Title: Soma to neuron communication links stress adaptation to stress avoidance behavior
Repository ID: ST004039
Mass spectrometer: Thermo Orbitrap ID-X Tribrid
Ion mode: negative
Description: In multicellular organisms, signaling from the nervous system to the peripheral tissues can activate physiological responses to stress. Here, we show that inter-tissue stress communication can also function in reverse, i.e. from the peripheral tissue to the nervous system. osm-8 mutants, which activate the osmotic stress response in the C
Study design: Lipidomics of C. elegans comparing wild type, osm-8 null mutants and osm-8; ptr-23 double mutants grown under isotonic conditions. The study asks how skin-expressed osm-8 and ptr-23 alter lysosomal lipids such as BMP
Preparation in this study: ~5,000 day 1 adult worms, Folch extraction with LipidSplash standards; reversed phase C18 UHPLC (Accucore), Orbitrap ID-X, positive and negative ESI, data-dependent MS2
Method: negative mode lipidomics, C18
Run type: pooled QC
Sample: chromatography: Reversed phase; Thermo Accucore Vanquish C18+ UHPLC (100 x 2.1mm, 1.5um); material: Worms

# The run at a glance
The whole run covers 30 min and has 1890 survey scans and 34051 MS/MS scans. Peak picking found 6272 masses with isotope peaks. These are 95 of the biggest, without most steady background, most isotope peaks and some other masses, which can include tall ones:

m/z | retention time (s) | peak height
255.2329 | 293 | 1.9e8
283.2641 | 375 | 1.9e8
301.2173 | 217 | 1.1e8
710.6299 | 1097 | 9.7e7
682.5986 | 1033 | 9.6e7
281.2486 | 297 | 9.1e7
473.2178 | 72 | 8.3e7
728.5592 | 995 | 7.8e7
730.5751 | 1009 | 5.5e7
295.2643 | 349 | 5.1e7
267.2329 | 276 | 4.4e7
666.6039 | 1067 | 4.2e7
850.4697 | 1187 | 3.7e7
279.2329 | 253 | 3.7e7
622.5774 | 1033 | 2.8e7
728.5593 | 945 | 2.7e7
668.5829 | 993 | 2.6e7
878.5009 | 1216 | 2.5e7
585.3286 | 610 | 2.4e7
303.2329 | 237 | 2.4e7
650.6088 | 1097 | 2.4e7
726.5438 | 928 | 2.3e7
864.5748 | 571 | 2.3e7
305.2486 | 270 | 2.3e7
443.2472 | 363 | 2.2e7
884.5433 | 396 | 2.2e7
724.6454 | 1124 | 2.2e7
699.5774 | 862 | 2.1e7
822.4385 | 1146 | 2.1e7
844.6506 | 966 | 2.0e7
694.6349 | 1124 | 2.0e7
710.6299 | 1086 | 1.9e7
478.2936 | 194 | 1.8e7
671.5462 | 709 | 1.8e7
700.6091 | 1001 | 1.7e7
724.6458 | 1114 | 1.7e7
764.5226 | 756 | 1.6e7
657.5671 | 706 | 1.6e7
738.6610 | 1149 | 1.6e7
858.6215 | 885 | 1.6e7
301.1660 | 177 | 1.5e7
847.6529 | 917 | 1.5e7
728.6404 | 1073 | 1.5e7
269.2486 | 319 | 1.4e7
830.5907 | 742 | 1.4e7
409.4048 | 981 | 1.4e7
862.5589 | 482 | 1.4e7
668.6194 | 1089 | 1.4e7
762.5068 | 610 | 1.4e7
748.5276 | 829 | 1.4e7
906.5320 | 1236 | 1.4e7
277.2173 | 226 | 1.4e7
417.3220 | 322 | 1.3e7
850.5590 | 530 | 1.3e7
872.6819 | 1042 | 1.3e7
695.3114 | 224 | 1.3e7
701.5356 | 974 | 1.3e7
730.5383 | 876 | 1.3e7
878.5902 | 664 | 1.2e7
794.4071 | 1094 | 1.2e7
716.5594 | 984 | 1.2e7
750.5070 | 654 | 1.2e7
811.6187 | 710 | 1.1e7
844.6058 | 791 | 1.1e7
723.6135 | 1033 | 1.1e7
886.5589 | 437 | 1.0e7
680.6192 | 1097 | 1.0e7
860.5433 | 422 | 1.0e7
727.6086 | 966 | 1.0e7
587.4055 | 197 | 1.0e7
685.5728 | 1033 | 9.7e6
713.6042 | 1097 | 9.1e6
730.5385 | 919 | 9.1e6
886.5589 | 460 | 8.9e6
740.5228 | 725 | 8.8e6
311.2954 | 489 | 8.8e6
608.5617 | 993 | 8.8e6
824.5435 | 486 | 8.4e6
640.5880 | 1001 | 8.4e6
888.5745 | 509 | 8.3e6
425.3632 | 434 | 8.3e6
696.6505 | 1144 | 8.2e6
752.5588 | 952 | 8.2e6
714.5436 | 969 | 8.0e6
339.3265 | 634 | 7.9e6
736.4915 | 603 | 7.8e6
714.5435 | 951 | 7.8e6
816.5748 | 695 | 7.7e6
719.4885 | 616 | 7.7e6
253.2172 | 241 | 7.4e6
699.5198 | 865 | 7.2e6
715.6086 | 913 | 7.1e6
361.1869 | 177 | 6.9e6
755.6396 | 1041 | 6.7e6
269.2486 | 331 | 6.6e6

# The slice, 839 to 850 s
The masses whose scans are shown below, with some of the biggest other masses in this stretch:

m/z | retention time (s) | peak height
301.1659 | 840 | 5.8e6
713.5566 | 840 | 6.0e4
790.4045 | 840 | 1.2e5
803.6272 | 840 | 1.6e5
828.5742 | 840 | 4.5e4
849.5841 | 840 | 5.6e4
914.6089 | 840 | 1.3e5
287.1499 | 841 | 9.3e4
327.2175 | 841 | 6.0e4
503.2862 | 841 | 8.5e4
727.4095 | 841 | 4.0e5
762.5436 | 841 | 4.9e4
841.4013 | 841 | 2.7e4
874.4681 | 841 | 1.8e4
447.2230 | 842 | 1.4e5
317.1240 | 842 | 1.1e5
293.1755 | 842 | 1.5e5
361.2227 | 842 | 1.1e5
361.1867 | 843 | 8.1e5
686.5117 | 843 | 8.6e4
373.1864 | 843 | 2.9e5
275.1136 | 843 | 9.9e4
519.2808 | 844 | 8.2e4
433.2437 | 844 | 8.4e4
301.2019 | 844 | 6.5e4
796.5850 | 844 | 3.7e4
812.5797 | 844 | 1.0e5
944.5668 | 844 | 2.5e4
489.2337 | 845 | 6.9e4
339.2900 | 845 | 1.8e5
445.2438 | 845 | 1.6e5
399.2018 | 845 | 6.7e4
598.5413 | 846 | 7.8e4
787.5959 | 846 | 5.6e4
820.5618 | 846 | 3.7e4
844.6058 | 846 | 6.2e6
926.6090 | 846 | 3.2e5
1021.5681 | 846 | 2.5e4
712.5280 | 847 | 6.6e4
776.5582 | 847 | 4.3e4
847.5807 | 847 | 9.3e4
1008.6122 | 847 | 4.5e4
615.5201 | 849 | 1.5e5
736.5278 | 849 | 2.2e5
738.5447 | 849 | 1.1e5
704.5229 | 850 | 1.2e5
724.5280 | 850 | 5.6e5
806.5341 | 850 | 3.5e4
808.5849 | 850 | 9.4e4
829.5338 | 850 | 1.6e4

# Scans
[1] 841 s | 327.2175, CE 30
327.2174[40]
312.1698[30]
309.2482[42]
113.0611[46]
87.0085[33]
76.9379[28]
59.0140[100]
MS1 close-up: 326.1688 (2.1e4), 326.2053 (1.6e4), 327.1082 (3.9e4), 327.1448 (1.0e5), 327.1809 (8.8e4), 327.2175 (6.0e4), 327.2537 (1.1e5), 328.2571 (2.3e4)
Ion formula probably C18H31O5-. This scan alone may not settle the call. (p = 0.87) The spectrum may be mixed.

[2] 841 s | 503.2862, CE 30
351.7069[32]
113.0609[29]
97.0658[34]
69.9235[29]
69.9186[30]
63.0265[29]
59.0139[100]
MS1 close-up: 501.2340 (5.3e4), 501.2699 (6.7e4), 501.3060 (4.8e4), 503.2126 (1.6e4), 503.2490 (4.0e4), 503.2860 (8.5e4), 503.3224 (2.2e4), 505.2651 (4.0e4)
Ion formula probably C25H43O10-. This ion alone may not settle the call. (p = 0.63)

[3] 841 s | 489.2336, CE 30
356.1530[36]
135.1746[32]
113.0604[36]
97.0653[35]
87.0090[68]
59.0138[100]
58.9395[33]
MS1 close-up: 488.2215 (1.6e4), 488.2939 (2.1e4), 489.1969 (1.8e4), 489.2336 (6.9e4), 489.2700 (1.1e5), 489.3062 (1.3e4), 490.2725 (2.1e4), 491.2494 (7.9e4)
Assigned ions: 87.0090 C3H3O3-, 59.0138 C2H3O2-. Ion formula probably C23H37O11-. (p = 0.62) The spectrum may be mixed.

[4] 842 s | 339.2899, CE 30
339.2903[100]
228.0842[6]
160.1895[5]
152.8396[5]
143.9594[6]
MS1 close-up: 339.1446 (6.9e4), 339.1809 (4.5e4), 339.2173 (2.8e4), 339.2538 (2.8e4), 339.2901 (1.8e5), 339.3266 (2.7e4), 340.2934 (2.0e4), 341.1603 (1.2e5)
Ion formula probably C21H39O3-. The spectrum may be mixed.

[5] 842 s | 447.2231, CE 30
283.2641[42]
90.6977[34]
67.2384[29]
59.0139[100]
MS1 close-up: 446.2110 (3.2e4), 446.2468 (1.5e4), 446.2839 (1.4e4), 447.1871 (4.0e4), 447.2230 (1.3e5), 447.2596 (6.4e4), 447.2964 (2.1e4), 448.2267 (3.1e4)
Ion formula C21H35O10-; adduct and structure open. This scan alone may not settle the call. (p = 0.93)

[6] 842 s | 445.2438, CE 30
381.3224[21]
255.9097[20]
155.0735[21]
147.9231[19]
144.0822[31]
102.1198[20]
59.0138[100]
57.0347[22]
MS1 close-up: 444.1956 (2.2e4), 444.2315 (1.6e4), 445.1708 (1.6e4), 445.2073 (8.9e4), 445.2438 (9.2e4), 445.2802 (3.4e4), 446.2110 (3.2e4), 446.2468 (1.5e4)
Ion formula probably C22H37O9-. This scan alone may not settle the call. Much of the strong signal is not assigned to this ion. The spectrum may be mixed.

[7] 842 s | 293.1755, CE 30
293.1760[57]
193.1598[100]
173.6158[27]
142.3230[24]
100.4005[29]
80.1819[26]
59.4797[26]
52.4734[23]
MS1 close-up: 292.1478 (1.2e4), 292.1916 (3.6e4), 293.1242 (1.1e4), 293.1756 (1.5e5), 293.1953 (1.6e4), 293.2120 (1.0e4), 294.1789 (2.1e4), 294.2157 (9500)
Ion formula C17H25O4-; adduct and structure open. This scan alone may not settle the call.

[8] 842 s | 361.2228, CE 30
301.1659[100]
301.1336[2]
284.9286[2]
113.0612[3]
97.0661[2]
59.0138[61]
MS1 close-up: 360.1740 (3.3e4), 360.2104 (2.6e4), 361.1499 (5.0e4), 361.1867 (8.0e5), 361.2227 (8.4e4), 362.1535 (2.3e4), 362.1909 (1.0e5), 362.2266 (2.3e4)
Ion formula C18H33O7-; adduct and structure open. This scan alone may not settle the call. (p = 0.93) The spectrum may be mixed.

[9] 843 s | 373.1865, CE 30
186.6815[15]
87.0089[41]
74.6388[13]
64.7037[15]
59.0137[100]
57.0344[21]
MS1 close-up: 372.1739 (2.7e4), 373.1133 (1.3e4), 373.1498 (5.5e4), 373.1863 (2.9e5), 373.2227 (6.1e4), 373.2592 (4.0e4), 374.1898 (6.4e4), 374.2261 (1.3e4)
Ion formula C18H29O8-; adduct and structure open. (p = 0.98)

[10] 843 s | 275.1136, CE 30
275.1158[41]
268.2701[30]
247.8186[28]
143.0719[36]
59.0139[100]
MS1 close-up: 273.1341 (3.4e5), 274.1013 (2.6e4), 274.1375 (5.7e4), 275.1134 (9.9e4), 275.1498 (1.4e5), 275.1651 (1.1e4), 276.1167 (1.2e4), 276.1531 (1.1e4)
Ion formula probably C12H19O7-. (p = 0.89) The spectrum may be mixed.

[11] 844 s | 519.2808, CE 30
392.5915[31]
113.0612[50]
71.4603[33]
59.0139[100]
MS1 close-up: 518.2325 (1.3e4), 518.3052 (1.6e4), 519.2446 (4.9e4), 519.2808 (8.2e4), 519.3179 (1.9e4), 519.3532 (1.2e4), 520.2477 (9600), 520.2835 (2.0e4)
Ion formula C25H43O11-; adduct and structure open. This ion alone may not settle the call. (p = 0.93)

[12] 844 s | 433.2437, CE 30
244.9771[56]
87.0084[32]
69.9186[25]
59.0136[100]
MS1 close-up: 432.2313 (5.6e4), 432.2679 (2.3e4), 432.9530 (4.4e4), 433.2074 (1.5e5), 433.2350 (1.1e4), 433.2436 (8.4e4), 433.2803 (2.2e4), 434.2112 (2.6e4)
Ion formula probably C21H37O9-. This scan alone may not settle the call. (p = 0.82) The spectrum may be mixed.

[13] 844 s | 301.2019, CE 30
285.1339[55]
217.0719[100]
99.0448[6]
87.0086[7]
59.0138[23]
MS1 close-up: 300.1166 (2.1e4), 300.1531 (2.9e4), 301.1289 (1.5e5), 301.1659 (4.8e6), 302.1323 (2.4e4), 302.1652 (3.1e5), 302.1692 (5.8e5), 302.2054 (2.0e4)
Ion formula probably C16H29O5-. This ion alone may not settle the call. The spectrum may be mixed.

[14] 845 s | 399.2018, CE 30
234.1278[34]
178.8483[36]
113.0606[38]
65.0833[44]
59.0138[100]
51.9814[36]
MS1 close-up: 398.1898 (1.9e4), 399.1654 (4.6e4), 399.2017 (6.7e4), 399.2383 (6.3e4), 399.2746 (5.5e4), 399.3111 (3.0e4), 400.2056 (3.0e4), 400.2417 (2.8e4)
Assigned product ions: 113.0606 C6H9O2-, 59.0138 C2H3O2-. Ion formula probably C20H31O8-. The spectrum may be mixed.

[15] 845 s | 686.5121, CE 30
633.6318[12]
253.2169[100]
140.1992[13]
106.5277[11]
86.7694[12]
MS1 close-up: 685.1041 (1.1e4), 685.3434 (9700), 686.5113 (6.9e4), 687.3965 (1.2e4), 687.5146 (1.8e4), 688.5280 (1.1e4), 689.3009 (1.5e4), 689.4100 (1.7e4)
A weak lead: PC O-30:2, C38H74NO7P, [M-H]-. This scan alone may not settle the call. (p = 0.67)

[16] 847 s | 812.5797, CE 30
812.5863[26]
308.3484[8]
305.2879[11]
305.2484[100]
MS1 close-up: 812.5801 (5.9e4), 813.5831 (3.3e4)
Probably PC O-36:4, C44H82NO7P, as [M+HCOO]-. (p = 0.72)

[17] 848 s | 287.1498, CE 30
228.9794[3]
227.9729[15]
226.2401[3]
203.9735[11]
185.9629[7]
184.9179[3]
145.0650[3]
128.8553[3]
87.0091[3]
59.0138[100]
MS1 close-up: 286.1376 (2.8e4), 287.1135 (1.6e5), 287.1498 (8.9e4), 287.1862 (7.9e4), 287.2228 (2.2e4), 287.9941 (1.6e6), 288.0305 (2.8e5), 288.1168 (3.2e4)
Ion formula probably C14H23O6-. (p = 0.57) The spectrum may be mixed.

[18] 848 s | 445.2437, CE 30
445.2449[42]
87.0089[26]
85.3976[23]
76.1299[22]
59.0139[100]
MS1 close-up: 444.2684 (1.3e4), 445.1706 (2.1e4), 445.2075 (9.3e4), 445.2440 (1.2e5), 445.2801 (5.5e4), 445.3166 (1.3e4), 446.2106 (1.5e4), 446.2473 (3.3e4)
Assigned product ions: 87.0089 C3H3O3-, 59.0139 C2H3O2-. Ion formula probably C22H37O9-. (p = 0.75) The spectrum may be mixed.

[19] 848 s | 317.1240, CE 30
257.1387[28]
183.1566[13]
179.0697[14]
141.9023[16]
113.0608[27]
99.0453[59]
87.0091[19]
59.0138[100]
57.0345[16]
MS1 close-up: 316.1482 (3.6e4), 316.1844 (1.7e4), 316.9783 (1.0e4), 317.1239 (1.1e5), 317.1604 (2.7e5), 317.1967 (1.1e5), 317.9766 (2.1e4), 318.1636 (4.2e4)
Ion formula probably C14H21O8-. (p = 0.57) The spectrum may be mixed.

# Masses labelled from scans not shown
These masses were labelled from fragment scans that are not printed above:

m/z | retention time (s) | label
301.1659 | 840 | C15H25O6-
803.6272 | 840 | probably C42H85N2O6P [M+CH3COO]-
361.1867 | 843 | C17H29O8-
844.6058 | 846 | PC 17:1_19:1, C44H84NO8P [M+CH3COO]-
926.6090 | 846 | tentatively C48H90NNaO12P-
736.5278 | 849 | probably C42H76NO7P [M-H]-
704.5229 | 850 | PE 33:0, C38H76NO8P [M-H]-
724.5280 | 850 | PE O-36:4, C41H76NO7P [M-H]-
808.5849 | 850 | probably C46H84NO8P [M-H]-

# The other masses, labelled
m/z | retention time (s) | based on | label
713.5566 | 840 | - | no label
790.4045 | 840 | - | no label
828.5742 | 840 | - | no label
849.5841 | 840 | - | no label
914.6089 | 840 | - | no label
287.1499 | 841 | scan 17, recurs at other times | tentatively C14H23O6- (the spectrum may be mixed) (perhaps background, or a peak's tail)
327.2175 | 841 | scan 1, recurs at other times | tentatively C18H31O5- (the spectrum may be mixed) (perhaps background, or a peak's tail)
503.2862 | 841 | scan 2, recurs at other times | tentatively C25H43O10- (perhaps background, or a peak's tail)
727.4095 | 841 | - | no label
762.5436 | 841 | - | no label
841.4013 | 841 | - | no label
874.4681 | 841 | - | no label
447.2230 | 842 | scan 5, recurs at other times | probably C21H35O10- (perhaps background, or a peak's tail)
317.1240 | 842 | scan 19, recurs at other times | tentatively C14H21O8- (the spectrum may be mixed) (perhaps background, or a peak's tail)
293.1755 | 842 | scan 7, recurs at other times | probably C17H25O4- (perhaps background, or a peak's tail)
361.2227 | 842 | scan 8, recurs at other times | probably C18H33O7- (the spectrum may be mixed) (perhaps background, or a peak's tail)
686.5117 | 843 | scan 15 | tentatively PC O-30:2, C38H74NO7P [M-H]-
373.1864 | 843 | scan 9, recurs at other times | C18H29O8- (perhaps background, or a peak's tail)
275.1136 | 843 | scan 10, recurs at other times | tentatively C12H19O7- (the spectrum may be mixed) (perhaps background, or a peak's tail)
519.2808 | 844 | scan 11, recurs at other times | probably C25H43O11- (perhaps background, or a peak's tail)
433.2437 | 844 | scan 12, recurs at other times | tentatively C21H37O9- (the spectrum may be mixed) (perhaps background, or a peak's tail)
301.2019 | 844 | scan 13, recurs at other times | tentatively C16H29O5- (the spectrum may be mixed) (perhaps background, or a peak's tail)
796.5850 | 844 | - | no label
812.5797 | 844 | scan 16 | likely PC O-36:4, C44H82NO7P [M+HCOO]-
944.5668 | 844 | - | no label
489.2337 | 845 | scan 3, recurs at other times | tentatively C23H37O11- (the spectrum may be mixed) (perhaps background, or a peak's tail)
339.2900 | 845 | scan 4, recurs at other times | tentatively C21H39O3- (the spectrum may be mixed) (perhaps background, or a peak's tail)
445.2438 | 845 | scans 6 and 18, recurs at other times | tentatively C22H37O9- (the spectrum may be mixed) (perhaps background, or a peak's tail)
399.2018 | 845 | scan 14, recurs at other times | tentatively C20H31O8- (the spectrum may be mixed) (perhaps background, or a peak's tail)
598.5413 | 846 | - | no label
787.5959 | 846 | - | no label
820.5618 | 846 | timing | probably [M+Cl]- of the molecule that gives 844.6058 (PC 17:1_19:1)
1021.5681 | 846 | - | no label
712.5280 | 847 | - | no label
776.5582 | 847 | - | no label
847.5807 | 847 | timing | probably [M+NO3]- of the molecule that gives 844.6058 (PC 17:1_19:1)
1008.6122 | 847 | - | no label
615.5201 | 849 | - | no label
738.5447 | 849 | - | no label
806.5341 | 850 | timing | probably [M-H+CH3COONa]- of the molecule that gives 724.5280 (PE O-36:4)
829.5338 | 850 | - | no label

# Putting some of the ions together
- At 846 s, 3 masses probably come from one molecule, PC 17:1_19:1 (C44H84NO8P): 844.6058 [M+CH3COO]-, 820.5618 [M+Cl]- and 847.5807 [M+NO3]-.
- At 850 s, 2 masses probably come from one molecule, PE O-36:4 (C41H76NO7P): 724.5280 [M-H]- and 806.5341 [M-H+CH3COONa]-.